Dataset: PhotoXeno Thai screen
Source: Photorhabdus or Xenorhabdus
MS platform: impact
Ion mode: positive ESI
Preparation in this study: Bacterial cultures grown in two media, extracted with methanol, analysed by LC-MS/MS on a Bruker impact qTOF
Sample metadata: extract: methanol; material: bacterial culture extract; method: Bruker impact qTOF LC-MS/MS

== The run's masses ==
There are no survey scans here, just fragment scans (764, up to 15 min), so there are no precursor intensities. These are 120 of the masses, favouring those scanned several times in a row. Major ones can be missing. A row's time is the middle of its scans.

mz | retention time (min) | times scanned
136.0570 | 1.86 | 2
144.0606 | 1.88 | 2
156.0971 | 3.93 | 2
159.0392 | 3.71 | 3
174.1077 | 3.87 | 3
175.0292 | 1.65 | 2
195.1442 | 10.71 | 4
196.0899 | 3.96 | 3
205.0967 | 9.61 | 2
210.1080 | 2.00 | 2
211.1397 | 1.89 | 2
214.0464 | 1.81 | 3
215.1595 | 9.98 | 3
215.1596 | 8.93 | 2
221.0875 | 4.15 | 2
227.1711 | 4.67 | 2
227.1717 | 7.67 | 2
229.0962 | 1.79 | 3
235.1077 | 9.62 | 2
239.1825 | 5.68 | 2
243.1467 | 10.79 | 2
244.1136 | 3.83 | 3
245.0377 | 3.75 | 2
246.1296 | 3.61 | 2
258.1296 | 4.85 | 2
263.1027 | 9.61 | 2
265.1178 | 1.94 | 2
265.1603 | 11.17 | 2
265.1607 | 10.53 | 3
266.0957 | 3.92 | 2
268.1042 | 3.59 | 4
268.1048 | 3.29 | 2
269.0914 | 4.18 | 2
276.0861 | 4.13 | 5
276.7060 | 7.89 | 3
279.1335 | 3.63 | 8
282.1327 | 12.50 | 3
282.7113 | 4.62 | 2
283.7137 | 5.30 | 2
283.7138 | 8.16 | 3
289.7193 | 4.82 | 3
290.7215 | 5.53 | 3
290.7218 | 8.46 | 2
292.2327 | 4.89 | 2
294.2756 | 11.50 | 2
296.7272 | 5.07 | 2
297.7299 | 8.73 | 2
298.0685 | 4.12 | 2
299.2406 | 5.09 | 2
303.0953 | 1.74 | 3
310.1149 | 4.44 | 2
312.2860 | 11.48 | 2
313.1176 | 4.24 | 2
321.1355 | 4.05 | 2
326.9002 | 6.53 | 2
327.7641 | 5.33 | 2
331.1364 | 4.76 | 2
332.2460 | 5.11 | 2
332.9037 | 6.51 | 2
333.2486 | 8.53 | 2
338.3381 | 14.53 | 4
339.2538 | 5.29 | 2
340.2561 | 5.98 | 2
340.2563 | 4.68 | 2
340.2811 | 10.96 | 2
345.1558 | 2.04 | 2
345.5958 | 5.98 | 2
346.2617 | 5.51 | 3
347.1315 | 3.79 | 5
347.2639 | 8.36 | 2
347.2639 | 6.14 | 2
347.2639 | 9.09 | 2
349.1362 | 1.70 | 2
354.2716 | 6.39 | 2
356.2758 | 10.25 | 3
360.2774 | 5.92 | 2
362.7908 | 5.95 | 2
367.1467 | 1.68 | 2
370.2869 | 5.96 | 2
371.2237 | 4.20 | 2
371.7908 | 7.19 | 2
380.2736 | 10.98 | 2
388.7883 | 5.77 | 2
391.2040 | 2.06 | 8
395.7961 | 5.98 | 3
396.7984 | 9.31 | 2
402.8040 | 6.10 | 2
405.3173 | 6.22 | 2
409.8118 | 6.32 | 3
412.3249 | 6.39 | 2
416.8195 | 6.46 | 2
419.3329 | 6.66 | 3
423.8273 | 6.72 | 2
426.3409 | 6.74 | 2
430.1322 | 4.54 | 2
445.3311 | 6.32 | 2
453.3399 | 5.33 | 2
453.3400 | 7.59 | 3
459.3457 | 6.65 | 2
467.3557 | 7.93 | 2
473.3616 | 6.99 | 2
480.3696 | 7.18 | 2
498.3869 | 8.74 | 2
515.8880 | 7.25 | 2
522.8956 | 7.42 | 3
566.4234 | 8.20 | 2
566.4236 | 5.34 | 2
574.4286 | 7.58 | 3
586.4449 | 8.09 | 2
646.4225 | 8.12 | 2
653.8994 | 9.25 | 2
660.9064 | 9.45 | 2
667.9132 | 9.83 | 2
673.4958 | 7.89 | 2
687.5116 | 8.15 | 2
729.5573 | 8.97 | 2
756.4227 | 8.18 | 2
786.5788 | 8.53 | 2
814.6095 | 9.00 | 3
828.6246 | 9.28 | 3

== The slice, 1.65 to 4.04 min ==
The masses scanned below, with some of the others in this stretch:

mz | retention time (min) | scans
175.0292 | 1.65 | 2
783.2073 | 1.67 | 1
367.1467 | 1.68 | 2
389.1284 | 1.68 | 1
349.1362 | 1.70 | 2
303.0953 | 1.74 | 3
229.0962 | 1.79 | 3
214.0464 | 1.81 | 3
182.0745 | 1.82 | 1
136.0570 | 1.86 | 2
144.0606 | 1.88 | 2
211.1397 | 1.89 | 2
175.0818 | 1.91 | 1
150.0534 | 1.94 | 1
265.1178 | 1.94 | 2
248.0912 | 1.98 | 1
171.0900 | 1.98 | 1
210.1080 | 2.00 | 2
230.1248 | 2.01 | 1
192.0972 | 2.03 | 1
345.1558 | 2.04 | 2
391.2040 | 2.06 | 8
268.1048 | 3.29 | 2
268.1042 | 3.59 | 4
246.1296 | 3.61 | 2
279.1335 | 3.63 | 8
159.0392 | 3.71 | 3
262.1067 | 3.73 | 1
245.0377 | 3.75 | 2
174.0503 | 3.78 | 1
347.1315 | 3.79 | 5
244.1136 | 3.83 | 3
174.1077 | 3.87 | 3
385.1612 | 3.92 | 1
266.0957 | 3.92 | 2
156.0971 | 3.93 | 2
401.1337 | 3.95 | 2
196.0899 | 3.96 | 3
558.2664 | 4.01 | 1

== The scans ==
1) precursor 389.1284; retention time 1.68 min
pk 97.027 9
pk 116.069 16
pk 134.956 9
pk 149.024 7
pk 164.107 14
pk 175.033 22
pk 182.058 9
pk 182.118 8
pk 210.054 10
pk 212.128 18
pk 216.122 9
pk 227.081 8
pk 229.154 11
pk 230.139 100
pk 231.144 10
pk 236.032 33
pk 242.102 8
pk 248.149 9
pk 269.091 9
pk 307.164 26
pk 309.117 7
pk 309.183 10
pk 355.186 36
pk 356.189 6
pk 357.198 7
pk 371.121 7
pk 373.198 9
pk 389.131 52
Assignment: [M+Na]+ of C17H22N2O7; best candidate, uncertain: 1-beta-D-Glucopyranosyl-L-tryptophan, NC(Cc1cn(C2OC(CO)C(O)C(O)C2O)c2ccccc12)C(=O)O. This ion alone may not settle the call.
Peaks: m/z 389.131 precursor | m/z 371.121 C17H20N2NaO6+ (H2O lost) | m/z 309.117 C16H18N2NaO3+ (CH4O4 lost) | m/z 242.102 C11H16NO5+ (C6H6NNaO2 lost) | m/z 230.139 C11H20NO4+ (C6H2NNaO3 lost) | m/z 216.122 C10H18NO4+ (C7H4NNaO3 lost) | m/z 212.128 C11H18NO3+ (C6H4NNaO4 lost) | m/z 210.054 C13H8NO2+ | m/z 182.118 C10H16NO2+ | m/z 164.107 C10H14NO+ | m/z 149.024 C8H5O3+ | m/z 116.069 C5H10NO2+

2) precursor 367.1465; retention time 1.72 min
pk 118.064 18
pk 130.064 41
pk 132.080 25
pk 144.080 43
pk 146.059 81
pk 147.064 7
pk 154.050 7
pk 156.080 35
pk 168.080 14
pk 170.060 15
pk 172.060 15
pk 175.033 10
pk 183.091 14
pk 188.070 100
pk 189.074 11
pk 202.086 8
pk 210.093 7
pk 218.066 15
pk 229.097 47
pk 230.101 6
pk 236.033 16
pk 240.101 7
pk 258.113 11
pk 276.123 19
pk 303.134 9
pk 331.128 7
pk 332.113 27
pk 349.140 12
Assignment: Appears at about the same time as scan 1, and together they fit one molecule, C17H22N2O7, as [M+Na]+ there and [M+H]+ here. C17H22N2O7, [M+H]+: 1-beta-D-Glucopyranosyl-L-tryptophan or an isomer (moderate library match). NC(Cc1cn(C2OC(CO)C(O)C(O)C2O)c2ccccc12)C(=O)O.
Peaks: m/z 332.113 C17H18NO6+ (H2O + NH3 lost) | m/z 303.134 C16H19N2O4+ (CH2O2 + H2O lost) | m/z 276.123 C15H18NO4+ (C2H5NO3 lost) | m/z 258.113 C15H16NO3+ (C2H7NO4 lost) | m/z 240.101 C15H14NO2+ | m/z 229.097 C13H13N2O2+ (C4H10O5 lost) | m/z 218.066 C8H12NO6+ (C9H11NO lost) | m/z 202.086 C12H12NO2+ (C5H11NO5 lost) | m/z 188.070 C11H10NO2+ (C6H13NO5 lost) | m/z 183.091 C12H11N2+ (C5H12O7 lost) | m/z 172.060 C7H10NO4+ (C10H13NO3 lost) | m/z 170.060 C11H8NO+ (C6H15NO6 lost) | m/z 168.080 C12H10N+ (C5H13NO7 lost) | m/z 156.080 C11H10N+ | m/z 154.050 C7H8NO3+ | m/z 146.059 C9H8NO+ | m/z 144.080 C10H10N+ | m/z 132.080 C9H10N+ | m/z 130.064 C9H8N+ | m/z 118.064 C8H8N+

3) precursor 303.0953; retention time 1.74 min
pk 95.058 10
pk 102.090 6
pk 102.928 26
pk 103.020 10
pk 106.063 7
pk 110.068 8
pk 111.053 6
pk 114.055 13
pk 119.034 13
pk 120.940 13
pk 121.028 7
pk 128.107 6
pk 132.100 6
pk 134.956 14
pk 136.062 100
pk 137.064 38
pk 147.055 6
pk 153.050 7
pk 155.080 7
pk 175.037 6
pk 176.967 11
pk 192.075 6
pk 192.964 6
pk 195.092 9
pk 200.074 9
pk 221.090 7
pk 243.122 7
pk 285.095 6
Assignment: Ion formula probably C10H16ClN6O3+.
Peaks: m/z 221.090 C6H14ClN6O+ (C4H2O2 lost) | m/z 192.075 C9H10N3O2+ (CH6ClN3O lost) | m/z 175.037 C5H8ClN4O+ (C5H8N2O2 lost) | m/z 132.100 C6H14NO2+ (C4H2ClN5O lost) | m/z 128.107 C7H14NO+ (C3H2ClN5O2 lost) | m/z 114.055 C5H8NO2+ (C5H8ClN5O lost) | m/z 106.063 C7H8N+ (C3H8ClN5O3 lost) | m/z 102.090 C5H12NO+ | m/z 95.058 C5H7N2+

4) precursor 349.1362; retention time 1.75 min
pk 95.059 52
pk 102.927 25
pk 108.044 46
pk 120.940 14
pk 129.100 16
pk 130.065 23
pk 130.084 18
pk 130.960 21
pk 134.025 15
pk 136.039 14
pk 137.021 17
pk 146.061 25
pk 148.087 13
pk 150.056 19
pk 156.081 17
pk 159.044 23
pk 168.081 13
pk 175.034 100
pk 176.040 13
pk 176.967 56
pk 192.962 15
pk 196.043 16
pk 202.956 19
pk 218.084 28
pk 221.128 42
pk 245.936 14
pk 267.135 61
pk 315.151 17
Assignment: [M+H-H2O]+ of C17H22N2O7; a weak lead is 1-beta-D-Glucopyranosyl-L-tryptophan, NC(Cc1cn(C2OC(CO)C(O)C(O)C2O)c2ccccc12)C(=O)O or something close to it. This ion alone may not settle the call.
Peaks: m/z 267.135 C13H19N2O4+ (C4H2O2 lost) | m/z 221.128 C12H17N2O2+ (C5H4O4 lost) | m/z 175.034 C5H7N2O5+ (C12H14O lost) | m/z 168.081 C12H10N+ (C5H11NO6 lost) | m/z 159.044 C10H7O2+ (C7H14N2O4 lost) | m/z 156.081 C11H10N+ (C6H11NO6 lost) | m/z 146.061 C9H8NO+ | m/z 137.021 C7H5O3+ | m/z 136.039 C7H6NO2+ | m/z 130.084 C6H12NO2+ | m/z 130.065 C9H8N+ | m/z 129.100 C6H13N2O+ | m/z 108.044 C6H6NO+ | m/z 95.059 C5H7N2+

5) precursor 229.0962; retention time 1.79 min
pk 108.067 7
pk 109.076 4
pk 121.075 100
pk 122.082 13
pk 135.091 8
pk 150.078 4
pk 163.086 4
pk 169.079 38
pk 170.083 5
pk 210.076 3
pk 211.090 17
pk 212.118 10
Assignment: Ion formula probably C13H13N2O2+.
Peaks: m/z 163.086 C9H11N2O+ (C4H2O lost) | m/z 121.075 C7H9N2+ (C6H4O2 lost) | m/z 109.076 C6H9N2+ (C7H4O2 lost)

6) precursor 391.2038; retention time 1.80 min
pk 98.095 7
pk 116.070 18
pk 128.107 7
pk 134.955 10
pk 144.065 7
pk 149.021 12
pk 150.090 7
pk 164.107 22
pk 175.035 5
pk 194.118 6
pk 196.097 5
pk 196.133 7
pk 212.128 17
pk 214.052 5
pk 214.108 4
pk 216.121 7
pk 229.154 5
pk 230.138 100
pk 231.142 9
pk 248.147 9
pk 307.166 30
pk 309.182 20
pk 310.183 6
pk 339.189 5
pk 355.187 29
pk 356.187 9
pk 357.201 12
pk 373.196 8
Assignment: C17H31N2O8+; most likely C17H30N2O8 as [M+H]+. No structure assigned. Class: Carboxylic acids and derivatives.
Peaks: m/z 373.196 C17H29N2O7+ (H2O lost) | m/z 355.187 C17H27N2O6+ (2 H2O lost) | m/z 309.182 C16H25N2O4+ | m/z 307.166 C16H23N2O4+ | m/z 248.147 C11H22NO5+ (C6H9NO3 lost) | m/z 230.138 C11H20NO4+ (C6H11NO4 lost) | m/z 229.154 C11H21N2O3+ (C6H10O5 lost) | m/z 216.121 C10H18NO4+ (C7H13NO4 lost) | m/z 214.108 C10H16NO4+ (C7H15NO4 lost) | m/z 212.128 C11H18NO3+ (C6H13NO5 lost) | m/z 196.133 C11H18NO2+ (C6H13NO6 lost) | m/z 196.097 C10H14NO3+ (C7H17NO5 lost) | m/z 194.118 C11H16NO2+ (C6H15NO6 lost) | m/z 175.035 C5H7N2O5+ | m/z 164.107 C10H14NO+ | m/z 150.090 C9H12NO+ | m/z 149.021 C8H5O3+ | m/z 144.065 C6H10NO3+ | m/z 128.107 C7H14NO+ | m/z 116.070 C5H10NO2+ | m/z 98.095 C6H12N+
Possible structures for C17H30N2O8 [M+H]+ (probability): CC(C)CC(NCC(=O)C(O)C(O)C(O)CO)C(=O)N1CCCC1C(=O)O (in silico) 0.17 | CCC(C)C(NCC(=O)C(O)C(O)C(O)CO)C(=O)N1CCCC1C(=O)O (in silico) 0.03 | other 0.80

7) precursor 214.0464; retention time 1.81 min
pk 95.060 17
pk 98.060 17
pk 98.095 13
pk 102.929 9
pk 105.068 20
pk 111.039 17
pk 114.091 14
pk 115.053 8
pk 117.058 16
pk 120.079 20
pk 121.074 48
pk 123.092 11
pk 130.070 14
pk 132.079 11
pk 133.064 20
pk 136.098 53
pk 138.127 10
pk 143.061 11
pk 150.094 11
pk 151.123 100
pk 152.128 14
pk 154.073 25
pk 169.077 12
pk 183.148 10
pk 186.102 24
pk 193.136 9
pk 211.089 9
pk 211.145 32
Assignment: Ion formula probably C10H9NNaO3+. This ion alone may not settle the call. Much of the strong signal is not assigned to this ion.

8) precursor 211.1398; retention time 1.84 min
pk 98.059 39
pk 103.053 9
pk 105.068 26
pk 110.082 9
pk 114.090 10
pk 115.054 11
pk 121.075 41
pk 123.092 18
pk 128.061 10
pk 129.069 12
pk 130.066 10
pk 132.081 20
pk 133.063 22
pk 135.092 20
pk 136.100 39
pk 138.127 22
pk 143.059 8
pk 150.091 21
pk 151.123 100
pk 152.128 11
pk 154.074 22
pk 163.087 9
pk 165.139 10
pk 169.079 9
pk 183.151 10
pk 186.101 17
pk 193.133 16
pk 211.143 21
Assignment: C11H19N2O2+; most likely C11H18N2O2 as [M+H]+. No structure assigned.
Peaks: m/z 211.143 precursor | m/z 193.133 C11H17N2O+ (H2O lost) | m/z 165.139 C10H17N2+ (CH2O2 lost) | m/z 163.087 C9H11N2O+ | m/z 151.123 C9H15N2+ (C2H4O2 lost) | m/z 150.091 C9H12NO+ (C2H7NO lost) | m/z 138.127 C9H16N+ (C2H3NO2 lost) | m/z 135.092 C8H11N2+ (C3H8O2 lost) | m/z 133.063 C9H9O+ | m/z 132.081 C9H10N+ | m/z 130.066 C9H8N+ | m/z 129.069 C10H9+ | m/z 123.092 C7H11N2+ (C4H8O2 lost) | m/z 121.075 C7H9N2+ (C4H10O2 lost) | m/z 115.054 C9H7+ | m/z 114.090 C6H12NO+ (C5H7NO lost) | m/z 105.068 C8H9+ (C3H10N2O2 lost) | m/z 103.053 C8H7+ | m/z 98.059 C5H8NO+ (C6H11NO lost)

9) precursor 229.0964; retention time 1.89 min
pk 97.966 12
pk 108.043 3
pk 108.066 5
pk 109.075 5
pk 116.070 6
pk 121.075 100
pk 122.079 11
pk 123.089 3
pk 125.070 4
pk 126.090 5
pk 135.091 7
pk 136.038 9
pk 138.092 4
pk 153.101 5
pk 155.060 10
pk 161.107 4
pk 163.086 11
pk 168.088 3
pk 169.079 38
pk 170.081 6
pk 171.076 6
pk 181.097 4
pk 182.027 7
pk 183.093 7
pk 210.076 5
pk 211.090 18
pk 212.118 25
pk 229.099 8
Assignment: Ion formula probably C13H13N2O2+.
Peaks: m/z 163.086 C9H11N2O+ (C4H2O lost) | m/z 155.060 C10H7N2+ (C3H6O2 lost) | m/z 136.038 C7H6NO2+ (C6H7N lost) | m/z 125.070 C6H9N2O+ (C7H4O lost) | m/z 121.075 C7H9N2+ (C6H4O2 lost) | m/z 109.075 C6H9N2+ (C7H4O2 lost)

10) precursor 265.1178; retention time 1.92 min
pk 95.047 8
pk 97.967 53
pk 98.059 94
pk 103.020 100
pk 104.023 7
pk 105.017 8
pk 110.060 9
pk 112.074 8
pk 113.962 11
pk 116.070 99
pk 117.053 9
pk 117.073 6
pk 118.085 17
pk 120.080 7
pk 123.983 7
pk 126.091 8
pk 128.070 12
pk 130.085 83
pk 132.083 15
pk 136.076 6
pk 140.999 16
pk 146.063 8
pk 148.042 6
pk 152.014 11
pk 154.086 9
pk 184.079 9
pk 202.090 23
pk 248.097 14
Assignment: Ion formula probably C10H21N2O4S+. A better scan would help confirm this.
Peaks: m/z 202.090 C9H16NO2S+ (CH5NO2 lost) | m/z 184.079 C9H14NOS+ | m/z 154.086 C8H12NO2+ | m/z 152.014 C7H6NOS+ | m/z 148.042 C5H10NO2S+ (C5H11NO2 lost) | m/z 146.063 C6H12NOS+ (C4H9NO3 lost) | m/z 140.999 C6H5O2S+ | m/z 136.076 C8H10NO+ | m/z 132.083 C6H14NS+ (C4H7NO4 lost) | m/z 130.085 C6H12NO2+ (C4H9NO2S lost) | m/z 128.070 C6H10NO2+ (C4H11NO2S lost) | m/z 126.091 C7H12NO+ (C3H9NO3S lost) | m/z 120.080 C8H10N+ | m/z 118.085 C5H12NO2+ (C5H9NO2S lost) | m/z 117.053 C5H9O3+ (C5H12N2OS lost) | m/z 116.070 C5H10NO2+ (C5H11NO2S lost) | m/z 113.962 C3NO2S+ | m/z 112.074 C6H10NO+ (C4H11NO3S lost) | m/z 110.060 C6H8NO+ | m/z 105.017 C3H5O4+ (C7H16N2S lost) | m/z 103.020 C4H7OS+ (C6H14N2O3 lost) | m/z 98.059 C5H8NO+ (C5H13NO3S lost) | m/z 97.967 C3NOS+ | m/z 95.047 C6H7O+

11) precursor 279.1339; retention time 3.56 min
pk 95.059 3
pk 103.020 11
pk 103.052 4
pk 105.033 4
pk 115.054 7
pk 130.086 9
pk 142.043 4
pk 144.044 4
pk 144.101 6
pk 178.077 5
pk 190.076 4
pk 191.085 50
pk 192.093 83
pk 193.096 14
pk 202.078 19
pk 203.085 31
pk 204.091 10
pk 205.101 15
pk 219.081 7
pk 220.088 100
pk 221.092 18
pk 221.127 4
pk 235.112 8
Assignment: Formula candidates: C11H23N2O4S+ 0.44. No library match.

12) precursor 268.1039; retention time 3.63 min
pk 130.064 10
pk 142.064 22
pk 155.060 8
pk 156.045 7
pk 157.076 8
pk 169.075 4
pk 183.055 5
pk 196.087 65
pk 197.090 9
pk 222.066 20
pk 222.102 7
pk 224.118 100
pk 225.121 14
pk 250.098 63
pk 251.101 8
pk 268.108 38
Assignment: C15H14N3O2+; most likely C15H13N3O2 as [M+H]+. No structure assigned. Class: Indoles and derivatives.
Peaks: m/z 268.108 precursor | m/z 250.098 C15H12N3O+ (H2O lost) | m/z 224.118 C14H14N3+ (CO2 lost) | m/z 222.102 C14H12N3+ (CH2O2 lost) | m/z 222.066 C13H8N3O+ (C2H6O lost) | m/z 196.087 C12H10N3+ (C3H4O2 lost) | m/z 183.055 C11H7N2O+ (C4H7NO lost) | m/z 169.075 C11H9N2+ (C4H5NO2 lost) | m/z 157.076 C10H9N2+ (C5H5NO2 lost) | m/z 156.045 C10H6NO+ (C5H8N2O lost) | m/z 155.060 C10H7N2+ (C5H7NO2 lost) | m/z 142.064 C10H8N+ (C5H6N2O2 lost) | m/z 130.064 C9H8N+ (C6H6N2O2 lost)
Possible structures for C15H13N3O2 [M+H]+ (probability): O=C(O)c1c(-c2c[nH]c3ccccc23)nc2n1CCC2 (in silico) 0.13 | other 0.87

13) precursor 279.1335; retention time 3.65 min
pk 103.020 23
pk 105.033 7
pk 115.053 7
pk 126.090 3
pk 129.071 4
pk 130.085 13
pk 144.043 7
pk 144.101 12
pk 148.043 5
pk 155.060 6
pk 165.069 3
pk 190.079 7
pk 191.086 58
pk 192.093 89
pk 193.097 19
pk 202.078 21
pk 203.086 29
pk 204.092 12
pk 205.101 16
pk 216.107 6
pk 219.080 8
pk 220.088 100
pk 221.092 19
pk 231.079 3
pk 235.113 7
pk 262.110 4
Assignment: Formula candidates: C11H23N2O4S+ 0.35. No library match.

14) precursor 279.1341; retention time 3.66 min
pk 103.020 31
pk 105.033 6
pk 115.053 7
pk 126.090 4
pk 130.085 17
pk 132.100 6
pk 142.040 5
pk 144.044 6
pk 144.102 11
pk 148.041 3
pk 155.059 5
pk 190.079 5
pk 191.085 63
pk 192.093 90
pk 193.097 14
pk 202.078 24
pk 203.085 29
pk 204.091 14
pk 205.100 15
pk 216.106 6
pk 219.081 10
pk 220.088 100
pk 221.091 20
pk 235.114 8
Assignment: Formula candidates: C11H23N2O4S+ 0.25. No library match.

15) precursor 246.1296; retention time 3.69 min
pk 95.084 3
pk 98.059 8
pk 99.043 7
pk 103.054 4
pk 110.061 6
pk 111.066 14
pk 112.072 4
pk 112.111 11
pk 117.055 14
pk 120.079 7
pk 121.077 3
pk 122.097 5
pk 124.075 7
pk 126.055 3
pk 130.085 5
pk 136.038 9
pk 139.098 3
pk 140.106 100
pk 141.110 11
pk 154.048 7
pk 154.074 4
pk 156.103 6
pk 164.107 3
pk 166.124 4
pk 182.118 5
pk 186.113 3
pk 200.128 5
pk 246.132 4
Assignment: Ion formula probably C11H20NO5+. This spectrum alone may not be enough to confirm it.
Peaks: m/z 246.132 precursor | m/z 200.128 C10H18NO3+ (CH2O2 lost) | m/z 182.118 C10H16NO2+ (CH2O2 + H2O lost) | m/z 156.103 C8H14NO2+ (C3H6O3 lost) | m/z 140.106 C8H14NO+ (C3H6O4 lost) | m/z 130.085 C6H12NO2+ (C5H8O3 lost) | m/z 124.075 C7H10NO+ (C4H10O4 lost) | m/z 122.097 C8H12N+ (C3H8O5 lost) | m/z 120.079 C8H10N+ | m/z 117.055 C5H9O3+ (C6H11NO2 lost) | m/z 112.111 C7H14N+ (C4H6O5 lost) | m/z 110.061 C6H8NO+ (C5H12O4 lost) | m/z 103.054 C8H7+ | m/z 99.043 C5H7O2+ (C6H13NO3 lost) | m/z 98.059 C5H8NO+ (C6H12O4 lost)

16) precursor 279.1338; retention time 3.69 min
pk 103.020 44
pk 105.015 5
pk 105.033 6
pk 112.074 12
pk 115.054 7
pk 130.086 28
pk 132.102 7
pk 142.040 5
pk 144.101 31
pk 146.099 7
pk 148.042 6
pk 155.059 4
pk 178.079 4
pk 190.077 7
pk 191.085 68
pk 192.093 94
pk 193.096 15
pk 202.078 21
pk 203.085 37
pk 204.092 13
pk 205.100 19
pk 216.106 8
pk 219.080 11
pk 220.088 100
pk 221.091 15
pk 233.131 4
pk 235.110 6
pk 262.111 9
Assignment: Formula candidates: C11H23N2O4S+ 0.49. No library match.

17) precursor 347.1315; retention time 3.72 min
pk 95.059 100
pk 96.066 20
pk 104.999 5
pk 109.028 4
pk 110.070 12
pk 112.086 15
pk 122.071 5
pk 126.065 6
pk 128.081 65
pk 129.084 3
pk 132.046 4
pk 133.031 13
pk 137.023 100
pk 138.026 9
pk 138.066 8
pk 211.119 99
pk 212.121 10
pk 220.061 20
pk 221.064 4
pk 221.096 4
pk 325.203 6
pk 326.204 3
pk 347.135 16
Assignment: C16H19N4O5+; most likely C16H18N4O5 as [M+H]+. No structure assigned. Class: Carboxylic acids and derivatives.
Peaks: m/z 347.135 precursor | m/z 220.061 C11H10NO4+ (C5H9N3O lost) | m/z 211.119 C9H15N4O2+ (C7H4O3 lost) | m/z 138.066 C6H8N3O+ | m/z 137.023 C7H5O3+ | m/z 128.081 C5H10N3O+ | m/z 126.065 C5H8N3O+ | m/z 122.071 C6H8N3+ | m/z 112.086 C5H10N3+ | m/z 110.070 C5H8N3+ | m/z 109.028 C6H5O2+ | m/z 95.059 C5H7N2+

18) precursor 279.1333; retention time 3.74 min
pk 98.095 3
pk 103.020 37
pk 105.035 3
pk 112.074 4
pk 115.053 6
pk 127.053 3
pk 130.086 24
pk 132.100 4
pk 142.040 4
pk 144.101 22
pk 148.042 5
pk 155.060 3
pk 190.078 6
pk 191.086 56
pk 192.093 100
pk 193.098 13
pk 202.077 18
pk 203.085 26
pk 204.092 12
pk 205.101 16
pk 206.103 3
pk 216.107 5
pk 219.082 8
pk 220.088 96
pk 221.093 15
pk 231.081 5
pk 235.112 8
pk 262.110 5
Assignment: Formula candidates: C11H23N2O4S+ 0.34. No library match.

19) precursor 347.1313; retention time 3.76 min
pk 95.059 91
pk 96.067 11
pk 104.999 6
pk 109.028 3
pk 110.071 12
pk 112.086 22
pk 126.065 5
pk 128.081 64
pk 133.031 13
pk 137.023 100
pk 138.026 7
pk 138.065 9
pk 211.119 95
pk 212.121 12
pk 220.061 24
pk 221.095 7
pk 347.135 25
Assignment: C16H19N4O5+; most likely C16H18N4O5 as [M+H]+. No structure assigned. Class: Carboxylic acids and derivatives.
Peaks: m/z 347.135 precursor | m/z 220.061 C11H10NO4+ (C5H9N3O lost) | m/z 211.119 C9H15N4O2+ (C7H4O3 lost) | m/z 138.065 C6H8N3O+ | m/z 137.023 C7H5O3+ | m/z 128.081 C5H10N3O+ | m/z 126.065 C5H8N3O+ | m/z 112.086 C5H10N3+ | m/z 110.071 C5H8N3+ | m/z 95.059 C5H7N2+

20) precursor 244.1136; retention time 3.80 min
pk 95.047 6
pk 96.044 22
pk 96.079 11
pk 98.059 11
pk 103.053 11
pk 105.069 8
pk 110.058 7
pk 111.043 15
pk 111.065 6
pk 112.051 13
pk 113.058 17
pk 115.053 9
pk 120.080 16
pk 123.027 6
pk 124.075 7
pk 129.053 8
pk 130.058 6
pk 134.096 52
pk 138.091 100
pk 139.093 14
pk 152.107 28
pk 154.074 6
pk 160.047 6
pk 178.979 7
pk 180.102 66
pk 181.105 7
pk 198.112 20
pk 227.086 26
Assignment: Ion formula probably C11H18NO5+. This spectrum alone may not be enough to confirm it.
Peaks: m/z 198.112 C10H16NO3+ (CH2O2 lost) | m/z 180.102 C10H14NO2+ (CH2O2 + H2O lost) | m/z 152.107 C9H14NO+ (C2H4O4 lost) | m/z 138.091 C8H12NO+ (C3H6O4 lost) | m/z 134.096 C9H12N+ (C2H6O5 lost) | m/z 129.053 C6H9O3+ (C5H9NO2 lost) | m/z 124.075 C7H10NO+ (C4H8O4 lost) | m/z 123.027 C3H7O5+ (C8H11N lost) | m/z 120.080 C8H10N+ (C3H8O5 lost) | m/z 115.053 C9H7+ | m/z 113.058 C6H9O2+ (C5H9NO3 lost) | m/z 111.043 C6H7O2+ (C5H11NO3 lost) | m/z 110.058 C6H8NO+ (C5H10O4 lost) | m/z 105.069 C8H9+ (C3H9NO5 lost) | m/z 103.053 C8H7+ | m/z 98.059 C5H8NO+ (C6H10O4 lost) | m/z 96.079 C6H10N+ (C5H8O5 lost) | m/z 96.044 C5H6NO+ (C6H12O4 lost) | m/z 95.047 C6H7O+ (C5H11NO4 lost)

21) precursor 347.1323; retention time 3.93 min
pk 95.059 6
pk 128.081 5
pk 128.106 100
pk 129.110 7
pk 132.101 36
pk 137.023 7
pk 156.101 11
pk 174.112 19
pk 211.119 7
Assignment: C16H19N4O5+; most likely C16H18N4O5 as [M+H]+. No structure assigned. Class: Carboxylic acids and derivatives. A better scan would help confirm this.
Peaks: m/z 156.101 C8H14NO2+ (C8H5N3O3 lost) | m/z 137.023 C7H5O3+ | m/z 132.101 C6H14NO2+ | m/z 128.106 C7H14NO+ | m/z 128.081 C5H10N3O+ | m/z 95.059 C5H7N2+
Possible structures for C16H18N4O5 [M+H]+ (probability): CC1OC(c2cccc(O)c2O)=NC1C(=O)N(O)CCc1c[nH]cn1 0.25 | OPV, CC1ON(CCc2cnc[nH]2)C(=O)C1NC(=O)c1cccc(O)c1O 0.18 | other 0.57

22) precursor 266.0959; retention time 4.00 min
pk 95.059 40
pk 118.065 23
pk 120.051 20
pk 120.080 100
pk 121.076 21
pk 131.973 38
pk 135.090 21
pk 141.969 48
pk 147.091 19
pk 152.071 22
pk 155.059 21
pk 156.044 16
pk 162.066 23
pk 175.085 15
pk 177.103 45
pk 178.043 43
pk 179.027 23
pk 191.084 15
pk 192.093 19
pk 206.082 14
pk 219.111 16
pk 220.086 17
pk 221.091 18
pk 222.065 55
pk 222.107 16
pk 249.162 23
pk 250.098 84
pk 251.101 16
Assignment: Neutral losses: CO2 to 222.107. No formula scored well. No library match.

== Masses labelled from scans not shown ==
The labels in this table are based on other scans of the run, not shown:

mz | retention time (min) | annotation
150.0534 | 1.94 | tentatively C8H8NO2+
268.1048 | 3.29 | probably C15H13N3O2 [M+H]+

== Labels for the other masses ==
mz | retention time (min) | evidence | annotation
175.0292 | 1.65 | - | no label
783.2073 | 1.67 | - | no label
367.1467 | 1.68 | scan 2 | tentatively 1-beta-D-Glucopyranosyl-L-tryptophan or an isomer, C17H22N2O7 [M+H]+
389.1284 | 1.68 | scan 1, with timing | probably [M+Na]+ of the molecule that gives 367.1467 (tentatively 1-beta-D-Glucopyranosyl-L-tryptophan or an isomer)
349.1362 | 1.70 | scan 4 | tentatively 1-beta-D-Glucopyranosyl-L-tryptophan or an isomer, C17H22N2O7 [M+H-H2O]+
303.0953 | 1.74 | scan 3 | tentatively C10H16ClN6O3+
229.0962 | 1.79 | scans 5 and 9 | tentatively C13H13N2O2+
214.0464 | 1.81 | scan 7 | tentatively C10H9NNaO3+ (the spectrum may be mixed)
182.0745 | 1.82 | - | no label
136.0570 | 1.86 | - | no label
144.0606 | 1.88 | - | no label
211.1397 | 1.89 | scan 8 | probably C11H18N2O2 [M+H]+
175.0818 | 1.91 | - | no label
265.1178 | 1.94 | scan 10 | tentatively C10H21N2O4S+
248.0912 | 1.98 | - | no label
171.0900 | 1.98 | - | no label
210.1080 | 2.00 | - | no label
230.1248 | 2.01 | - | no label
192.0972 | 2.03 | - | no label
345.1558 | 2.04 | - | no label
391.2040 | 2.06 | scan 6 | probably C17H30N2O8 [M+H]+
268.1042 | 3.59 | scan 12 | probably C15H13N3O2 [M+H]+
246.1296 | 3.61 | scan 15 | tentatively C11H20NO5+
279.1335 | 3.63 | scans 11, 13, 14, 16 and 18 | no label
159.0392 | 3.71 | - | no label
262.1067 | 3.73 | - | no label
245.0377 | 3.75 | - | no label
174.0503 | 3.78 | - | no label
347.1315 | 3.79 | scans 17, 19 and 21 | probably C16H18N4O5 [M+H]+
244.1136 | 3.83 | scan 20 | tentatively C11H18NO5+
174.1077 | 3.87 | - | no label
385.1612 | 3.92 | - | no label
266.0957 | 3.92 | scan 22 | no label
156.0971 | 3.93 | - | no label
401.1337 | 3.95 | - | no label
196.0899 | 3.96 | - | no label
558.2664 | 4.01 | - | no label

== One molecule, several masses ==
- At 1.68 min, 2 masses probably come from one molecule, tentatively 1-beta-D-Glucopyranosyl-L-tryptophan or an isomer (C17H22N2O7): 367.1467 [M+H]+ and 389.1284 [M+Na]+.